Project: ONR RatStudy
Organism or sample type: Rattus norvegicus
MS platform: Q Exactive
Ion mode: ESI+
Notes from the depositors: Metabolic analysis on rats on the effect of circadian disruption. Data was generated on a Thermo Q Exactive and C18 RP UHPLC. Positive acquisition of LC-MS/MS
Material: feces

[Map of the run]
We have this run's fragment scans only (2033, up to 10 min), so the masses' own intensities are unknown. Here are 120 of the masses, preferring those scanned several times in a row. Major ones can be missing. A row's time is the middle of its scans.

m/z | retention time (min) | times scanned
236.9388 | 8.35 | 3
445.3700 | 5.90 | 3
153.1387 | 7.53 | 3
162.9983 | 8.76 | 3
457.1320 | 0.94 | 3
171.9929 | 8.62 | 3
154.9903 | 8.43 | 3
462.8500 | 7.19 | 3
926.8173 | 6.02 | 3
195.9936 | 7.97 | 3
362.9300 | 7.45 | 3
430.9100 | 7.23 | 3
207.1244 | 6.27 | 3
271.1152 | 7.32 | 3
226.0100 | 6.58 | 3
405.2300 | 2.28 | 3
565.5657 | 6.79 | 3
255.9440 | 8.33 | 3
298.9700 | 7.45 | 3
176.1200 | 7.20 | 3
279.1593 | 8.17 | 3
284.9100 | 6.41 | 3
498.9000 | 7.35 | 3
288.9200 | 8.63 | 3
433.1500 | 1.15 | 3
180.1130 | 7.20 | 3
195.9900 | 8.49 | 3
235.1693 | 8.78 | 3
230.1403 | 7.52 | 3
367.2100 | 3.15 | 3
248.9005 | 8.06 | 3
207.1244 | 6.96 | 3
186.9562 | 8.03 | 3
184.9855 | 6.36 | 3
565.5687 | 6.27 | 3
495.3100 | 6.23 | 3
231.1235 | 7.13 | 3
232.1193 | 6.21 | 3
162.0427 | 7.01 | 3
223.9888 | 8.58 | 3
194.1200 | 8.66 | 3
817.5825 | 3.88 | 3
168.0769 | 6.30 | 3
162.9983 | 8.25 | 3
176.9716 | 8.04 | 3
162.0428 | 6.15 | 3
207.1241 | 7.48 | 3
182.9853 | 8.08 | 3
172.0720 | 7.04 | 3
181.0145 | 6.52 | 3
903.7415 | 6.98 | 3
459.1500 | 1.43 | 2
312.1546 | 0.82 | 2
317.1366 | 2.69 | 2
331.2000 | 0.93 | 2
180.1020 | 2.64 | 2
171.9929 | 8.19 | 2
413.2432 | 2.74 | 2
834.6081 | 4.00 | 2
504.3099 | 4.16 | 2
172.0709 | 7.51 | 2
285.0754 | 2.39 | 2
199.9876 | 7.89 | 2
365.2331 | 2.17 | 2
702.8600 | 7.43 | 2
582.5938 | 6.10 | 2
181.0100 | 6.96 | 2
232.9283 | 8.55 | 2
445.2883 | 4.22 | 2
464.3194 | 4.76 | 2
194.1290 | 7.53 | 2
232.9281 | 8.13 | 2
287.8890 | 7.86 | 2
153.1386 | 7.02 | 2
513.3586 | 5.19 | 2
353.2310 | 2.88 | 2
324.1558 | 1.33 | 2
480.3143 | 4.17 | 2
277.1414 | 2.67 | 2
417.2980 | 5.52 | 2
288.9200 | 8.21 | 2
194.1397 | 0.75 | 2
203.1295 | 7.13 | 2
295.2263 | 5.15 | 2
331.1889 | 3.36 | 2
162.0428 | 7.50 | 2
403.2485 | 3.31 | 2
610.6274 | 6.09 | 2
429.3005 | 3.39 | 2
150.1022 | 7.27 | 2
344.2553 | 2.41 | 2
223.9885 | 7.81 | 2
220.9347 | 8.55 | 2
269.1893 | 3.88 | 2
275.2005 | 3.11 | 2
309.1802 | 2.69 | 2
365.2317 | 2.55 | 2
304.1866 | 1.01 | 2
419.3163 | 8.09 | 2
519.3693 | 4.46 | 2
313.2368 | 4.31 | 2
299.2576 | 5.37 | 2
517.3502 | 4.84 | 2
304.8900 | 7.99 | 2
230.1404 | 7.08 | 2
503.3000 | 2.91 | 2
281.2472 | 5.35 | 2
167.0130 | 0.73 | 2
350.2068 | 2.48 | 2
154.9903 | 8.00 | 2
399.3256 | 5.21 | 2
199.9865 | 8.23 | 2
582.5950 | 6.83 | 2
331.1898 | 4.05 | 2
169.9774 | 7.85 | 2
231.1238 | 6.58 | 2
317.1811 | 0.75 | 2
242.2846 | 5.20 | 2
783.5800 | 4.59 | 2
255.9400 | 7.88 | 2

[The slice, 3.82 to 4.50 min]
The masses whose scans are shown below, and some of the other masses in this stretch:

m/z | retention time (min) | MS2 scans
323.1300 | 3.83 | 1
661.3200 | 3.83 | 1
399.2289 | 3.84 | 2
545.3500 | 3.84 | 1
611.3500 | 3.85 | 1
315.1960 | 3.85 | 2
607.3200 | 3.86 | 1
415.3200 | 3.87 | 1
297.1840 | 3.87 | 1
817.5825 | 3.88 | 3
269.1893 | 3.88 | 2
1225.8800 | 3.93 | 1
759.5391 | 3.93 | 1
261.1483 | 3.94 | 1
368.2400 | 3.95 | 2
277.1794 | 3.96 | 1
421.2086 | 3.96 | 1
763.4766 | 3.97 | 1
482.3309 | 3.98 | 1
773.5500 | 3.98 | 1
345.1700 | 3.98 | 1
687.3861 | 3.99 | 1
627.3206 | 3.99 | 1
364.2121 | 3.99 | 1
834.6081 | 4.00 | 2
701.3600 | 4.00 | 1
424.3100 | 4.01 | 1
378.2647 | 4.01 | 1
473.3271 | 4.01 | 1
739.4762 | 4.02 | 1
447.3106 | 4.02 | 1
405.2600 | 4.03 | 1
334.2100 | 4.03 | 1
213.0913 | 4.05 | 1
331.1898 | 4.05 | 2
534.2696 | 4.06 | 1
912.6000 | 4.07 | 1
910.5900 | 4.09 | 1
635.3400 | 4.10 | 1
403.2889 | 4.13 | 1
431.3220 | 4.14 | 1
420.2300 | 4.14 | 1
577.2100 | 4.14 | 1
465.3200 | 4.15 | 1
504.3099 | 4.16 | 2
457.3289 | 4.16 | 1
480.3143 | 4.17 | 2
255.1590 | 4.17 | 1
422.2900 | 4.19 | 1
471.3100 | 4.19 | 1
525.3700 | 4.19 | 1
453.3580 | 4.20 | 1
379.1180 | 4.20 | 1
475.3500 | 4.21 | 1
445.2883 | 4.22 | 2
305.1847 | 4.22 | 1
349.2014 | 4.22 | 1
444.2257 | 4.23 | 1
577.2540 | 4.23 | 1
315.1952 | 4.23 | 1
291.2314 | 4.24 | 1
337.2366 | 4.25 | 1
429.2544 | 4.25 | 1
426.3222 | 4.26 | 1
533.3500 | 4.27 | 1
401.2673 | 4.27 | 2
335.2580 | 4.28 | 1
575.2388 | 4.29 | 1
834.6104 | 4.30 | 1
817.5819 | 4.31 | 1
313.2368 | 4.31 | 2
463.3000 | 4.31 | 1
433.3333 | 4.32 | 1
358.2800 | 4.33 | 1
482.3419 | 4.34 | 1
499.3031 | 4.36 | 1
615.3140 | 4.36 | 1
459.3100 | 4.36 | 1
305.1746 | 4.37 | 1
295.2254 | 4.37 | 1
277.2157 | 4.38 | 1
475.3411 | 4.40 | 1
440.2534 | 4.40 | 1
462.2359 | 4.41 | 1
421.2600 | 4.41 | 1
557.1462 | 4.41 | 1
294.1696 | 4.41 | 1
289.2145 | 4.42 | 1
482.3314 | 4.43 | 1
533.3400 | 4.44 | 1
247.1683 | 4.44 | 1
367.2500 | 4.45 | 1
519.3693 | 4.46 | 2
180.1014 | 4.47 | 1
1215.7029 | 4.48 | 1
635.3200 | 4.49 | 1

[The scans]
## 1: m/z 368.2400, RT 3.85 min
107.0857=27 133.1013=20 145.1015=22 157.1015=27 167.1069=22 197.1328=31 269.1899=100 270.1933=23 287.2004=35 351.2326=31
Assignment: Best ion formula, uncertain: C18H35NNaO5+. This ion alone may not settle the call. Estimated probability 0.80.
Peak assignments:
  107.0857 = C8H11+
  133.1013 = C10H13+
  145.1015 = C11H13+
  157.1015 = C12H13+
  167.1069 = C10H15O2+
  197.1328 = C15H17+

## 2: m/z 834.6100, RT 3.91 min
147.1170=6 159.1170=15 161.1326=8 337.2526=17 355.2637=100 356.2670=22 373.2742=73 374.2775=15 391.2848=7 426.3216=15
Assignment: Best ion formula, uncertain: C48H84NO10+. Estimated probability 0.62.
Peak assignments:
  147.1170 = C11H15+
  159.1170 = C12H15+
  161.1326 = C12H17+
  337.2526 = C24H33O+
  355.2637 = C24H35O2+
  373.2742 = C24H37O3+
  391.2848 = C24H39O4+
  426.3216 = C24H44NO5+

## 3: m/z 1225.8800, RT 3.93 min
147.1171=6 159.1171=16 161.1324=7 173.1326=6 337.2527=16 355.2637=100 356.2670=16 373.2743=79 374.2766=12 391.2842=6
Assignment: Fragments with one fitting formula: 173.1326 C13H17+, 161.1324 C12H17+, 159.1171 C12H15+, 147.1171 C11H15+. No confident formula. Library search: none.

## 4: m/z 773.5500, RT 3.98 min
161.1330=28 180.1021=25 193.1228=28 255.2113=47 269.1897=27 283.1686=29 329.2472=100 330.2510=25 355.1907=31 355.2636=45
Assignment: Fragments with one fitting formula: 161.1330 C12H17+. No confident formula. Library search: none.

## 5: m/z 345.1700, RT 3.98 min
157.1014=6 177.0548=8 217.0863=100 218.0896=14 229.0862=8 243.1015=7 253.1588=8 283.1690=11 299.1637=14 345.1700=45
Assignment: Likely formula C20H24O5 ([M+H]+, ion C20H25O5+). Estimated probability 1.00. Class: Prenol lipids.
Ranked candidates for C20H24O5 [M+H]+:
  CC(C(=O)O)c1ccc2c(c1)C(=O)CC1C(C)(C(=O)O)CCCC21C (in silico) (0.19)
  CC1(C(=O)O)CCCC2(C)C3=C(CCC12)C(=O)C1=C(CC3)C(=O)OC1 (0.05)
  not listed (0.76)
Peak assignments:
  157.1014 = C12H13+
  177.0548 = C10H9O3+
  217.0863 = C13H13O3+
  229.0862 = C14H13O3+
  243.1015 = C15H15O3+
  253.1588 = C18H21O+ loss of C2H4O4
  283.1690 = C19H23O2+ loss of CH2O3
  299.1637 = C19H23O3+ loss of CH2O2
  345.1700 = C20H25O5+ precursor

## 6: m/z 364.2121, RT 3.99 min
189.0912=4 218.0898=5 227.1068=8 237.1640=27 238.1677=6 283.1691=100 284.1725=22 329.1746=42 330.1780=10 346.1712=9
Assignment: Likely formula C20H26O5 ([M+NH4]+, ion C20H30NO5+). Estimated probability 0.98. Class: Prenol lipids.
Ranked candidates for C20H26O5 [M+NH4]+:
  CC(C(=O)O)c1ccc2c(c1)C(O)CC1C(C)(C(=O)O)CCCC21C (in silico) (0.08)
  CC(CO)c1ccc2c(c1)C(=O)CC1C(C)(C(=O)O)CCC(O)C21C (0.05)
  not listed (0.87)
Peak assignments:
  237.1640 = C18H21+
  283.1691 = C19H23O2+
  329.1746 = C20H25O4+ loss of H2O + NH3

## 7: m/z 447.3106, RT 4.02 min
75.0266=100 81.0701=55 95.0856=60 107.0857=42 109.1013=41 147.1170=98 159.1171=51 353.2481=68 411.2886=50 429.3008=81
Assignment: Best ion formula, uncertain: C27H43O5+. Estimated probability 0.78.
Peak assignments:
  81.0701 = C6H9+
  95.0856 = C7H11+
  107.0857 = C8H11+
  109.1013 = C8H13+
  147.1170 = C11H15+
  159.1171 = C12H15+
  353.2481 = C24H33O2+
  411.2886 = C27H39O3+ loss of 2 H2O
  429.3008 = C27H41O4+ loss of H2O

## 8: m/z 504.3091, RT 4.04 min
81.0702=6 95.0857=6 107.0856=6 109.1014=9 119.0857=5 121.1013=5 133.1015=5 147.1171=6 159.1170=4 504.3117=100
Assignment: Best ion formula, uncertain: C27H47NNaO4S+. This ion alone may not settle the call. Estimated probability 0.56.
Peak assignments:
  81.0702 = C6H9+
  95.0857 = C7H11+
  107.0856 = C8H11+
  109.1014 = C8H13+
  119.0857 = C9H11+
  121.1013 = C9H13+
  133.1015 = C10H13+
  147.1171 = C11H15+
  159.1170 = C12H15+
  504.3117 = C27H47NNaO4S+ precursor

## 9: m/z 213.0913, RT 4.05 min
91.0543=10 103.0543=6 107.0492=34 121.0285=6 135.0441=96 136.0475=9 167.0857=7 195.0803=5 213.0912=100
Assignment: The ion is C14H13O2+. Estimated probability 1.00. Class: Stilbenes.
Peak assignments:
  91.0543 = C7H7+
  103.0543 = C8H7+
  107.0492 = C7H7O+
  121.0285 = C7H5O2+ loss of C7H8
  135.0441 = C8H7O2+ loss of C6H6
  167.0857 = C13H11+ loss of CH2O2
  195.0803 = C14H11O+ loss of H2O
  213.0912 = C14H13O2+ precursor

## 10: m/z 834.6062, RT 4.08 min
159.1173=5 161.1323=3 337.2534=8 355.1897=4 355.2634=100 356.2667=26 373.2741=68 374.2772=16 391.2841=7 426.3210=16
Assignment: The ion is C48H84NO10+. Estimated probability 0.95.
Peak assignments:
  159.1173 = C12H15+
  337.2534 = C24H33O+
  355.2634 = C24H35O2+
  373.2741 = C24H37O3+
  391.2841 = C24H39O4+
  426.3210 = C24H44NO5+

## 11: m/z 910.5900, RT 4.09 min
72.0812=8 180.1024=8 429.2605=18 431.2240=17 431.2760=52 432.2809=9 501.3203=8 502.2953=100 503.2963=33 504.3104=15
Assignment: Fragments with one fitting formula: 72.0812 C4H10N+. No confident formula. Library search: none.

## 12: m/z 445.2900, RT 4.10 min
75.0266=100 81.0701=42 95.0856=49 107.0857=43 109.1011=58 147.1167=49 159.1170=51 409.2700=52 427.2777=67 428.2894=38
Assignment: Neutral losses: 2 H2O to 409.2700. Fragments with one fitting formula: 159.1170 C12H15+, 147.1167 C11H15+, 109.1011 C8H13+, 107.0857 C8H11+, 95.0856 C7H11+, 81.0701 C6H9+. Candidate ion formulas, none certain: C24H46O3PS+, score 0.08. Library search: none.

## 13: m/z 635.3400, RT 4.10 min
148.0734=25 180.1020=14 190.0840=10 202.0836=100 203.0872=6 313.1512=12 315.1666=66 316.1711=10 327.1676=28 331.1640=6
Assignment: Best ion formula, uncertain: C33H48N4NaO7+. Estimated probability 0.69.
Peak assignments:
  148.0734 = C7H11NNaO+
  180.1020 = C10H14NO2+
  190.0840 = C9H13NNaO2+

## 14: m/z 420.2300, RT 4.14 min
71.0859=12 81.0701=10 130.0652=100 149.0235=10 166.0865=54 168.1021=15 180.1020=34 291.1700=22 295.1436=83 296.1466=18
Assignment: Likely formula C25H29N3O3 ([M+H]+, ion C25H30N3O3+). Estimated probability 0.78.
Peak assignments:
  71.0859 = C5H11+
  81.0701 = C6H9+
  130.0652 = C9H8N+
  149.0235 = C8H5O3+
  166.0865 = C9H12NO2+
  168.1021 = C9H14NO2+
  180.1020 = C10H14NO2+
  291.1700 = C16H23N2O3+
  295.1436 = C18H19N2O2+

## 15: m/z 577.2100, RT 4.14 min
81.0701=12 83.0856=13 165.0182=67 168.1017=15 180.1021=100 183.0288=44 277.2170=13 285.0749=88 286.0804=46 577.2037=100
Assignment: Fragments with one fitting formula: 83.0856 C6H11+, 81.0701 C6H9+. No confident formula. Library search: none.

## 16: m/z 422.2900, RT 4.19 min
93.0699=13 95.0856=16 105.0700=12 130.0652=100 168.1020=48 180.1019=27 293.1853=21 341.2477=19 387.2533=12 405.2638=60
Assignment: The ion is C24H40NO5+. Estimated probability 1.00. Class: Steroids and steroid derivatives.
Peak assignments:
  93.0699 = C7H9+
  95.0856 = C7H11+
  105.0700 = C8H9+
  168.1020 = C9H14NO2+
  180.1019 = C10H14NO2+
  341.2477 = C23H33O2+
  387.2533 = C24H35O4+ loss of H2O + NH3
  405.2638 = C24H37O5+ loss of NH3

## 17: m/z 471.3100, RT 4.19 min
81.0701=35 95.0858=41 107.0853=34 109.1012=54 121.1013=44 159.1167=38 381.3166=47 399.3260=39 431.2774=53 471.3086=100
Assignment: Best ion formula, uncertain: C29H43O5+. Estimated probability 0.70.
Peak assignments:
  81.0701 = C6H9+
  95.0858 = C7H11+
  107.0853 = C8H11+
  109.1012 = C8H13+
  121.1013 = C9H13+
  159.1167 = C12H15+
  381.3166 = C27H41O+ loss of C2H2O4
  399.3260 = C27H43O2+ loss of C2O3
  431.2774 = C26H39O5+ loss of C3H4
  471.3086 = C29H43O5+ precursor

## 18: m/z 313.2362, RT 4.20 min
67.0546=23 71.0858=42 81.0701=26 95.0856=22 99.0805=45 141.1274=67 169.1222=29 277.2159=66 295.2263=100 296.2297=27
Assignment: The ion is C18H33O4+. Estimated probability 1.00.
Peak assignments:
  67.0546 = C5H7+
  71.0858 = C5H11+
  81.0701 = C6H9+
  95.0856 = C7H11+
  99.0805 = C6H11O+
  141.1274 = C9H17O+
  169.1222 = C10H17O2+
  277.2159 = C18H29O2+ loss of 2 H2O
  295.2263 = C18H31O3+ loss of H2O

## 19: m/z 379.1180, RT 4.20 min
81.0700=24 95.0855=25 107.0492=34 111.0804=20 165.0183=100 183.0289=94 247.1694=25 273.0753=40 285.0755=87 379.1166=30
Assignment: Likely formula C22H18O6 ([M+H]+, ion C22H19O6+). Estimated probability 0.93. Class: Diarylheptanoids.
Ranked candidates for C22H18O6 [M+H]+:
  Phelligrin A, O=C1CC(c2ccc(O)cc2)Oc2cc(O)c(Cc3ccccc3O)c(O)c21 (0.26)
  O=C1CC(c2ccc(O)cc2)Oc2c(Cc3ccccc3O)c(O)cc(O)c21 (in silico) (0.05)
  not listed (0.69)
Peak assignments:
  81.0700 = C6H9+
  95.0855 = C7H11+
  107.0492 = C7H7O+
  111.0804 = C7H11O+
  165.0183 = C8H5O4+
  183.0289 = C8H7O5+
  273.0753 = C15H13O5+
  285.0755 = C16H13O5+ loss of C6H6O
  379.1166 = C22H19O6+ precursor

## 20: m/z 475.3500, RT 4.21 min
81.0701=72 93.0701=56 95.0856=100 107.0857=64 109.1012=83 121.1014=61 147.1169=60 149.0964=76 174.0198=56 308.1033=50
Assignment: Fragments with one fitting formula: 149.0964 C10H13O+, 147.1169 C11H15+, 121.1014 C9H13+, 109.1012 C8H13+, 107.0857 C8H11+, 95.0856 C7H11+, 93.0701 C7H9+, 81.0701 C6H9+. Candidate ion formulas, none certain: C23H47N4O6+, score 0.11. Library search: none.

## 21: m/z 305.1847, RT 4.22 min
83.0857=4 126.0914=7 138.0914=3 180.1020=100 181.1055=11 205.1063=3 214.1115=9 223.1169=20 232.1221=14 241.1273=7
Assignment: Candidate ion formulas, none certain: C17H25N2O3+, score 0.09. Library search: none.

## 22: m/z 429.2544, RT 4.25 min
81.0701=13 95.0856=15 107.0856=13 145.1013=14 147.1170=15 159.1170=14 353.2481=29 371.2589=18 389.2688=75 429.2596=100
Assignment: Fragments with one fitting formula: 159.1170 C12H15+, 147.1170 C11H15+, 145.1013 C11H13+, 107.0856 C8H11+, 95.0856 C7H11+, 81.0701 C6H9+. No confident formula. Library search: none.

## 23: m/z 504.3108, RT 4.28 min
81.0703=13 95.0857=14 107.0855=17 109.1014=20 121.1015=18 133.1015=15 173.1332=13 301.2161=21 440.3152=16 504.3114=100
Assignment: Best ion formula, uncertain: C27H47NNaO4S+. This ion alone may not settle the call. Estimated probability 0.75.
Peak assignments:
  81.0703 = C6H9+
  95.0857 = C7H11+
  107.0855 = C8H11+
  109.1014 = C8H13+
  121.1015 = C9H13+
  133.1015 = C10H13+
  173.1332 = C13H17+
  301.2161 = C20H29O2+
  504.3114 = C27H47NNaO4S+ precursor

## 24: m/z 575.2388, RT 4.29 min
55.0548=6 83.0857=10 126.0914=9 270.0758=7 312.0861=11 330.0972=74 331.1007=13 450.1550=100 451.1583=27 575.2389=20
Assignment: Fragments with one fitting formula: 83.0857 C6H11+, 55.0548 C4H7+. No confident formula. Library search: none.

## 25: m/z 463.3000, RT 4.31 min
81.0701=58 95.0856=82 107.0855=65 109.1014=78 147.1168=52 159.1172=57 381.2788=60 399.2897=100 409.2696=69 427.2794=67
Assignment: Neutral losses: 2 H2O to 427.2794, 3 H2O to 409.2696. Fragments with one fitting formula: 159.1172 C12H15+, 147.1168 C11H15+, 109.1014 C8H13+, 107.0855 C8H11+, 95.0856 C7H11+, 81.0701 C6H9+. Candidate ion formulas, none certain: C26H43N2O3S+, score 0.16. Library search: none.

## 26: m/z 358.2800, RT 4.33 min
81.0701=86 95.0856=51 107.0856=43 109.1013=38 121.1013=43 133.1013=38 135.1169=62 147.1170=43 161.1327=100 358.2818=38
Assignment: Fragments with one fitting formula: 147.1170 C11H15+, 135.1169 C10H15+, 133.1013 C10H13+, 121.1013 C9H13+, 109.1013 C8H13+, 107.0856 C8H11+, 95.0856 C7H11+, 81.0701 C6H9+. No confident formula. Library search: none.

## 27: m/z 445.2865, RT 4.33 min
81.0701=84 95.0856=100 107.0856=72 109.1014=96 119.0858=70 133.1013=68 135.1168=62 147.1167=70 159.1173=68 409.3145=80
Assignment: Fragments with one fitting formula: 159.1173 C12H15+, 147.1167 C11H15+, 135.1168 C10H15+, 133.1013 C10H13+, 119.0858 C9H11+, 109.1014 C8H13+, 107.0856 C8H11+, 95.0856 C7H11+, 81.0701 C6H9+. No confident formula. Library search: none.

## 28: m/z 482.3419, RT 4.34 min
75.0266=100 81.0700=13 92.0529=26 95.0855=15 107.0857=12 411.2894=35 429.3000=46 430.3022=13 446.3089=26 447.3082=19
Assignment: Fragments with one fitting formula: 107.0857 C8H11+, 95.0855 C7H11+, 81.0700 C6H9+. No confident formula. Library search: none.

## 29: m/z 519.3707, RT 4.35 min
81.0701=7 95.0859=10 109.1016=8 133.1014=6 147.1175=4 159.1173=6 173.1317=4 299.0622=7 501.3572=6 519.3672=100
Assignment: Fragments with one fitting formula: 159.1173 C12H15+, 147.1175 C11H15+, 133.1014 C10H13+, 109.1016 C8H13+, 95.0859 C7H11+, 81.0701 C6H9+. No confident formula. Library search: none.

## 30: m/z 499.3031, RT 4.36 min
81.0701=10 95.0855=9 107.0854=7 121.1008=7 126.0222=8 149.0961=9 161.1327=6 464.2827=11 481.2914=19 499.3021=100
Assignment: Likely formula C28H44O6 ([M+Na]+, ion C28H44NaO6+). Estimated probability 0.90.
Peak assignments:
  81.0701 = C6H9+
  95.0855 = C7H11+
  107.0854 = C8H11+
  121.1008 = C9H13+
  149.0961 = C10H13O+
  161.1327 = C12H17+
  481.2914 = C28H42NaO5+ loss of H2O
  499.3021 = C28H44NaO6+ precursor

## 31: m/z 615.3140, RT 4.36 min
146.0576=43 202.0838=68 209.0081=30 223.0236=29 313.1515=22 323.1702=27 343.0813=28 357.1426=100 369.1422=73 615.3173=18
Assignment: Likely formula C33H44N4O6 ([M+Na]+, ion C33H44N4NaO6+). Estimated probability 0.76.
Ranked candidates for C33H44N4O6 [M+Na]+:
  C=CC1=C(C)C(Cc2[nH]c(CC3=C(CCC(=O)O)C(C)C(=CC4NC(=O)C(C)C4CC)N3)c(CCC(=O)O)c2C)NC1=O (0.23)
  not listed (0.77)
Peak assignments:
  146.0576 = C7H9NNaO+
  202.0838 = C10H13NNaO2+
  343.0813 = C17H12N4NaO3+
  357.1426 = C17H22N2NaO5+
  369.1422 = C18H22N2NaO5+
  615.3173 = C33H44N4NaO6+ precursor

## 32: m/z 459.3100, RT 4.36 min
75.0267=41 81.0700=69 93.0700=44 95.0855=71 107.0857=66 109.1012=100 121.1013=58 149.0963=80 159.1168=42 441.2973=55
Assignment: Best ion formula, uncertain: C28H43O5+. Estimated probability 0.85.
Peak assignments:
  81.0700 = C6H9+
  93.0700 = C7H9+
  95.0855 = C7H11+
  107.0857 = C8H11+
  109.1012 = C8H13+
  121.1013 = C9H13+
  149.0963 = C10H13O+
  159.1168 = C12H15+

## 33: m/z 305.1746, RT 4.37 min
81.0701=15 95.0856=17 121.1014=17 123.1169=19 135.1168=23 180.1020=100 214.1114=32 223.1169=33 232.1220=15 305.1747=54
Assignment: Best ion formula, uncertain: C18H25O4+. This scan alone may not settle the call. Some main peaks are unassigned, so the spectrum may be mixed.

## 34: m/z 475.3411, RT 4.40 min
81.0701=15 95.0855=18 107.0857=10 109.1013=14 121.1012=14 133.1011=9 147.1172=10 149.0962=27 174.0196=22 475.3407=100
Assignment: Likely formula C29H46O5 ([M+H]+, ion C29H47O5+). Estimated probability 0.73.
Peak assignments:
  81.0701 = C6H9+
  95.0855 = C7H11+
  107.0857 = C8H11+
  109.1013 = C8H13+
  121.1012 = C9H13+
  133.1011 = C10H13+
  147.1172 = C11H15+
  149.0962 = C10H13O+
  475.3407 = C29H47O5+ precursor

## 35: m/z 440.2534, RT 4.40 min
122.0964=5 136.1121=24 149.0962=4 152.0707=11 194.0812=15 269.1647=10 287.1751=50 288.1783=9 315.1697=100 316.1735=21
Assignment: Best ion formula, uncertain: C25H34N3O4+. This spectrum alone may not be enough to confirm it. Estimated probability 0.52.
Peak assignments:
  122.0964 = C8H12N+
  136.1121 = C9H14N+
  149.0962 = C10H13O+
  152.0707 = C8H10NO2+
  194.0812 = C10H12NO3+
  269.1647 = C17H21N2O+
  287.1751 = C17H23N2O2+
  315.1697 = C18H23N2O3+

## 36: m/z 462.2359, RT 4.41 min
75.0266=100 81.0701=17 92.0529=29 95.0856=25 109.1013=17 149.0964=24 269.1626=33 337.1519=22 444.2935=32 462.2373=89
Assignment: Fragments with one fitting formula: 149.0964 C10H13O+, 109.1013 C8H13+, 95.0856 C7H11+, 81.0701 C6H9+. No confident formula. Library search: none.

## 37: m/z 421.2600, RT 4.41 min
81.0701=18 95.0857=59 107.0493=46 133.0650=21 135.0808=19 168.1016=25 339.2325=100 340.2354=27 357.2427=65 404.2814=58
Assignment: Likely formula C24H36O6 ([M+H]+, ion C24H37O6+). Estimated probability 0.84. Class: Steroids and steroid derivatives.
Peak assignments:
  81.0701 = C6H9+
  95.0857 = C7H11+
  107.0493 = C7H7O+
  133.0650 = C9H9O+
  135.0808 = C9H11O+
  339.2325 = C23H31O2+
  357.2427 = C23H33O3+ loss of CH2O2 + H2O

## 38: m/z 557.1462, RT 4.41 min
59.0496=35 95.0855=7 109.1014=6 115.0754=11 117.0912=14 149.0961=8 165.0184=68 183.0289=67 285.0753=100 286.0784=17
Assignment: Fragments with one fitting formula: 109.1014 C8H13+, 95.0855 C7H11+, 59.0496 C3H7O+. Candidate ion formulas, none certain: C19H29N2O17+, score 0.30. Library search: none.

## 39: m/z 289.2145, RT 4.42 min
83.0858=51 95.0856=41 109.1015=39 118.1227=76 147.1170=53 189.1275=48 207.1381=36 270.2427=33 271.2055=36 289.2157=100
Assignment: The ion is C19H29O2+. This scan alone may not settle the call. Estimated probability 0.90.
Peak assignments:
  83.0858 = C6H11+
  95.0856 = C7H11+
  109.1015 = C8H13+
  147.1170 = C11H15+
  189.1275 = C13H17O+
  207.1381 = C13H19O2+ loss of C6H10
  271.2055 = C19H27O+ loss of H2O
  289.2157 = C19H29O2+ precursor

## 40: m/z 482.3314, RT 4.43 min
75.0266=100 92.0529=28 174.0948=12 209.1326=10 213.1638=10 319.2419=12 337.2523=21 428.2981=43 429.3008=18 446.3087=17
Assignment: [M+H]+ of C27H47NO4S; best candidate, uncertain: CSCCNC(=O)CCC(C)C1CCC2C3C(O)C(O)C4CC(O)CCC4(C)C3CCC12C. Estimated probability 0.55. Class: Steroids and steroid derivatives.
Ranked candidates for C27H47NO4S [M+H]+:
  CSCCNC(=O)CCC(C)C1CCC2C3C(O)C(O)C4CC(O)CCC4(C)C3CCC12C (0.55)
  CSCCNC(=O)CCC(C)C1CCC2C3C(O)CC4CC(O)CCC4(C)C3CC(O)C12C (0.17)
  not listed (0.28)
Peak assignments:
  75.0266 = C3H7S+
  92.0529 = C3H10NS+
  174.0948 = C8H16NOS+
  209.1326 = C16H17+
  213.1638 = C16H21+
  319.2419 = C24H31+
  337.2523 = C24H33O+
  428.2981 = C27H42NOS+ loss of 3 H2O
  446.3087 = C27H44NO2S+ loss of 2 H2O

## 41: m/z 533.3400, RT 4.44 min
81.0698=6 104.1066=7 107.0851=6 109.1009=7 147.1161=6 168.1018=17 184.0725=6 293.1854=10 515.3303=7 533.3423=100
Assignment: Neutral losses: H2O to 515.3303. Fragments with one fitting formula: 147.1161 C11H15+, 109.1009 C8H13+, 107.0851 C8H11+, 104.1066 C5H14NO+, 81.0698 C6H9+. Often a marker: 104.1066 (choline); isomers are possible. No confident formula. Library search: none.

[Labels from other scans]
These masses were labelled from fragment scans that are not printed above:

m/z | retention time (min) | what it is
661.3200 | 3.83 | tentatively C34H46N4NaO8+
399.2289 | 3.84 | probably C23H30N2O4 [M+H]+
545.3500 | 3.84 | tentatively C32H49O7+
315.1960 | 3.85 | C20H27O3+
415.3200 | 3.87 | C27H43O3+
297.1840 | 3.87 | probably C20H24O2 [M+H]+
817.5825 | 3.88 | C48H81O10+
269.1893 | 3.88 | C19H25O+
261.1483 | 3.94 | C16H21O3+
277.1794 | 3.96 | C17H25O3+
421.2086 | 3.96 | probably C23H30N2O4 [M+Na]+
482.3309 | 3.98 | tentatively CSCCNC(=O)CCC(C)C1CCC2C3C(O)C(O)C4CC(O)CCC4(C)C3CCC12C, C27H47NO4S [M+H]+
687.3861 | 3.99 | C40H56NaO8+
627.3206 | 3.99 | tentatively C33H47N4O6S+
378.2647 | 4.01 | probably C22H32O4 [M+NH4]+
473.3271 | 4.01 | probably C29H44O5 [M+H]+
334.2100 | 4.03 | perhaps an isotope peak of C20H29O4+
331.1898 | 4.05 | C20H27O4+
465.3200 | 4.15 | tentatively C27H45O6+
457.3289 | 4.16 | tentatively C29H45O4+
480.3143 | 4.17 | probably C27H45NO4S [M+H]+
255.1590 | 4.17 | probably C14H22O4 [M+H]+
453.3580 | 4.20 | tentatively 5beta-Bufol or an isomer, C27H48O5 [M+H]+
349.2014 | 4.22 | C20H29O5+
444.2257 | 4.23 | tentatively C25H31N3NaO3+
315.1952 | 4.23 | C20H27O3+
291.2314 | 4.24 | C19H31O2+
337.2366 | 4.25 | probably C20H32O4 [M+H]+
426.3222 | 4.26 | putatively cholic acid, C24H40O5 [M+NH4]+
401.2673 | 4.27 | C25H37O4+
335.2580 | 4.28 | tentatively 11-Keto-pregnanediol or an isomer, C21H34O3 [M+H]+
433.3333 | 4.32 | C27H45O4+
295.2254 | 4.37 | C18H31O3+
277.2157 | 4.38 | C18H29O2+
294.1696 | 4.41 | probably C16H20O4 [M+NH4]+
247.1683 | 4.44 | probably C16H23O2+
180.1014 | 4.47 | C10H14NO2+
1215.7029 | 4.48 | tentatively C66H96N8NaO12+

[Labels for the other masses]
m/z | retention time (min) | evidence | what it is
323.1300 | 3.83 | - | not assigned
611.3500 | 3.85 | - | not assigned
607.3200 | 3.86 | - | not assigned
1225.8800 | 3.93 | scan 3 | not assigned
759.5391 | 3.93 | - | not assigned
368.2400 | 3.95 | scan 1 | tentatively C18H35NNaO5+
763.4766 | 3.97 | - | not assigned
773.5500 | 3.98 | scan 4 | not assigned
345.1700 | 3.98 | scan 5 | probably C20H24O5 [M+H]+
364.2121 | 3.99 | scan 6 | probably C20H26O5 [M+NH4]+
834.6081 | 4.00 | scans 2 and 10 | tentatively C48H84NO10+
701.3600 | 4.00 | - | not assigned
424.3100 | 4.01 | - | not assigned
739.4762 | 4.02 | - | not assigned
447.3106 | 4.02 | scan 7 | tentatively C27H43O5+
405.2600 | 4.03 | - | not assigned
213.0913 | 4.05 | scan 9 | C14H13O2+
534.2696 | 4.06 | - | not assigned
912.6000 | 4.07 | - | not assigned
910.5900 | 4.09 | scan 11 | not assigned
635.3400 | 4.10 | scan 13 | tentatively C33H48N4NaO7+
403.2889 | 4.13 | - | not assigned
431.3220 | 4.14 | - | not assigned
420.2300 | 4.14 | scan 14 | probably C25H29N3O3 [M+H]+
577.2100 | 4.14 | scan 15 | not assigned
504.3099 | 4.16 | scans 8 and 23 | tentatively C27H47NNaO4S+
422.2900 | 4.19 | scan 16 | C24H40NO5+
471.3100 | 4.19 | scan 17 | tentatively C29H43O5+
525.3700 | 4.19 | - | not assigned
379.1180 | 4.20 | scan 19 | probably C22H18O6 [M+H]+
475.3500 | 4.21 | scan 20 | not assigned
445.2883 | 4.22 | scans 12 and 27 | not assigned
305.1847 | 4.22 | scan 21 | not assigned
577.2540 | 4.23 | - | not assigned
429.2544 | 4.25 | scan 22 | not assigned
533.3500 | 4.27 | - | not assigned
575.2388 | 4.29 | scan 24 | not assigned
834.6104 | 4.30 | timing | probably [2M+NH4]+ of the molecule that gives 426.3222 (putatively cholic acid)
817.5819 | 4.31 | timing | probably [2M+H]+ of the molecule that gives 426.3222 (putatively cholic acid)
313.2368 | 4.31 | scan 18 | C18H33O4+
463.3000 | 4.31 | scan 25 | not assigned
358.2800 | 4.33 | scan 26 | not assigned
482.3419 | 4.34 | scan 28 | not assigned
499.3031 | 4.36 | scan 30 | probably C28H44O6 [M+Na]+
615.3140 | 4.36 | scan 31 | probably C33H44N4O6 [M+Na]+
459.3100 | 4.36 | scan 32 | tentatively C28H43O5+
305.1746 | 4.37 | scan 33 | tentatively C18H25O4+ (the spectrum may be mixed)
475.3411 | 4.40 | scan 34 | probably C29H46O5 [M+H]+
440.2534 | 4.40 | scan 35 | tentatively C25H34N3O4+
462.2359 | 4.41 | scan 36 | not assigned
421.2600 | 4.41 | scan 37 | probably C24H36O6 [M+H]+
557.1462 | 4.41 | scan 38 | not assigned
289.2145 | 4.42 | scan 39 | probably C19H29O2+
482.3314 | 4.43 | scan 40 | tentatively CSCCNC(=O)CCC(C)C1CCC2C3C(O)C(O)C4CC(O)CCC4(C)C3CCC12C, C27H47NO4S [M+H]+
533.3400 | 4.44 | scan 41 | not assigned
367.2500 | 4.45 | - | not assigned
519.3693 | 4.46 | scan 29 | not assigned
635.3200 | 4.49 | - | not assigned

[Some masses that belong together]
- At 4.26 min, 3 masses probably come from one molecule, putatively cholic acid (C24H40O5): 426.3222 [M+NH4]+, 817.5819 [2M+H]+ and 834.6104 [2M+NH4]+.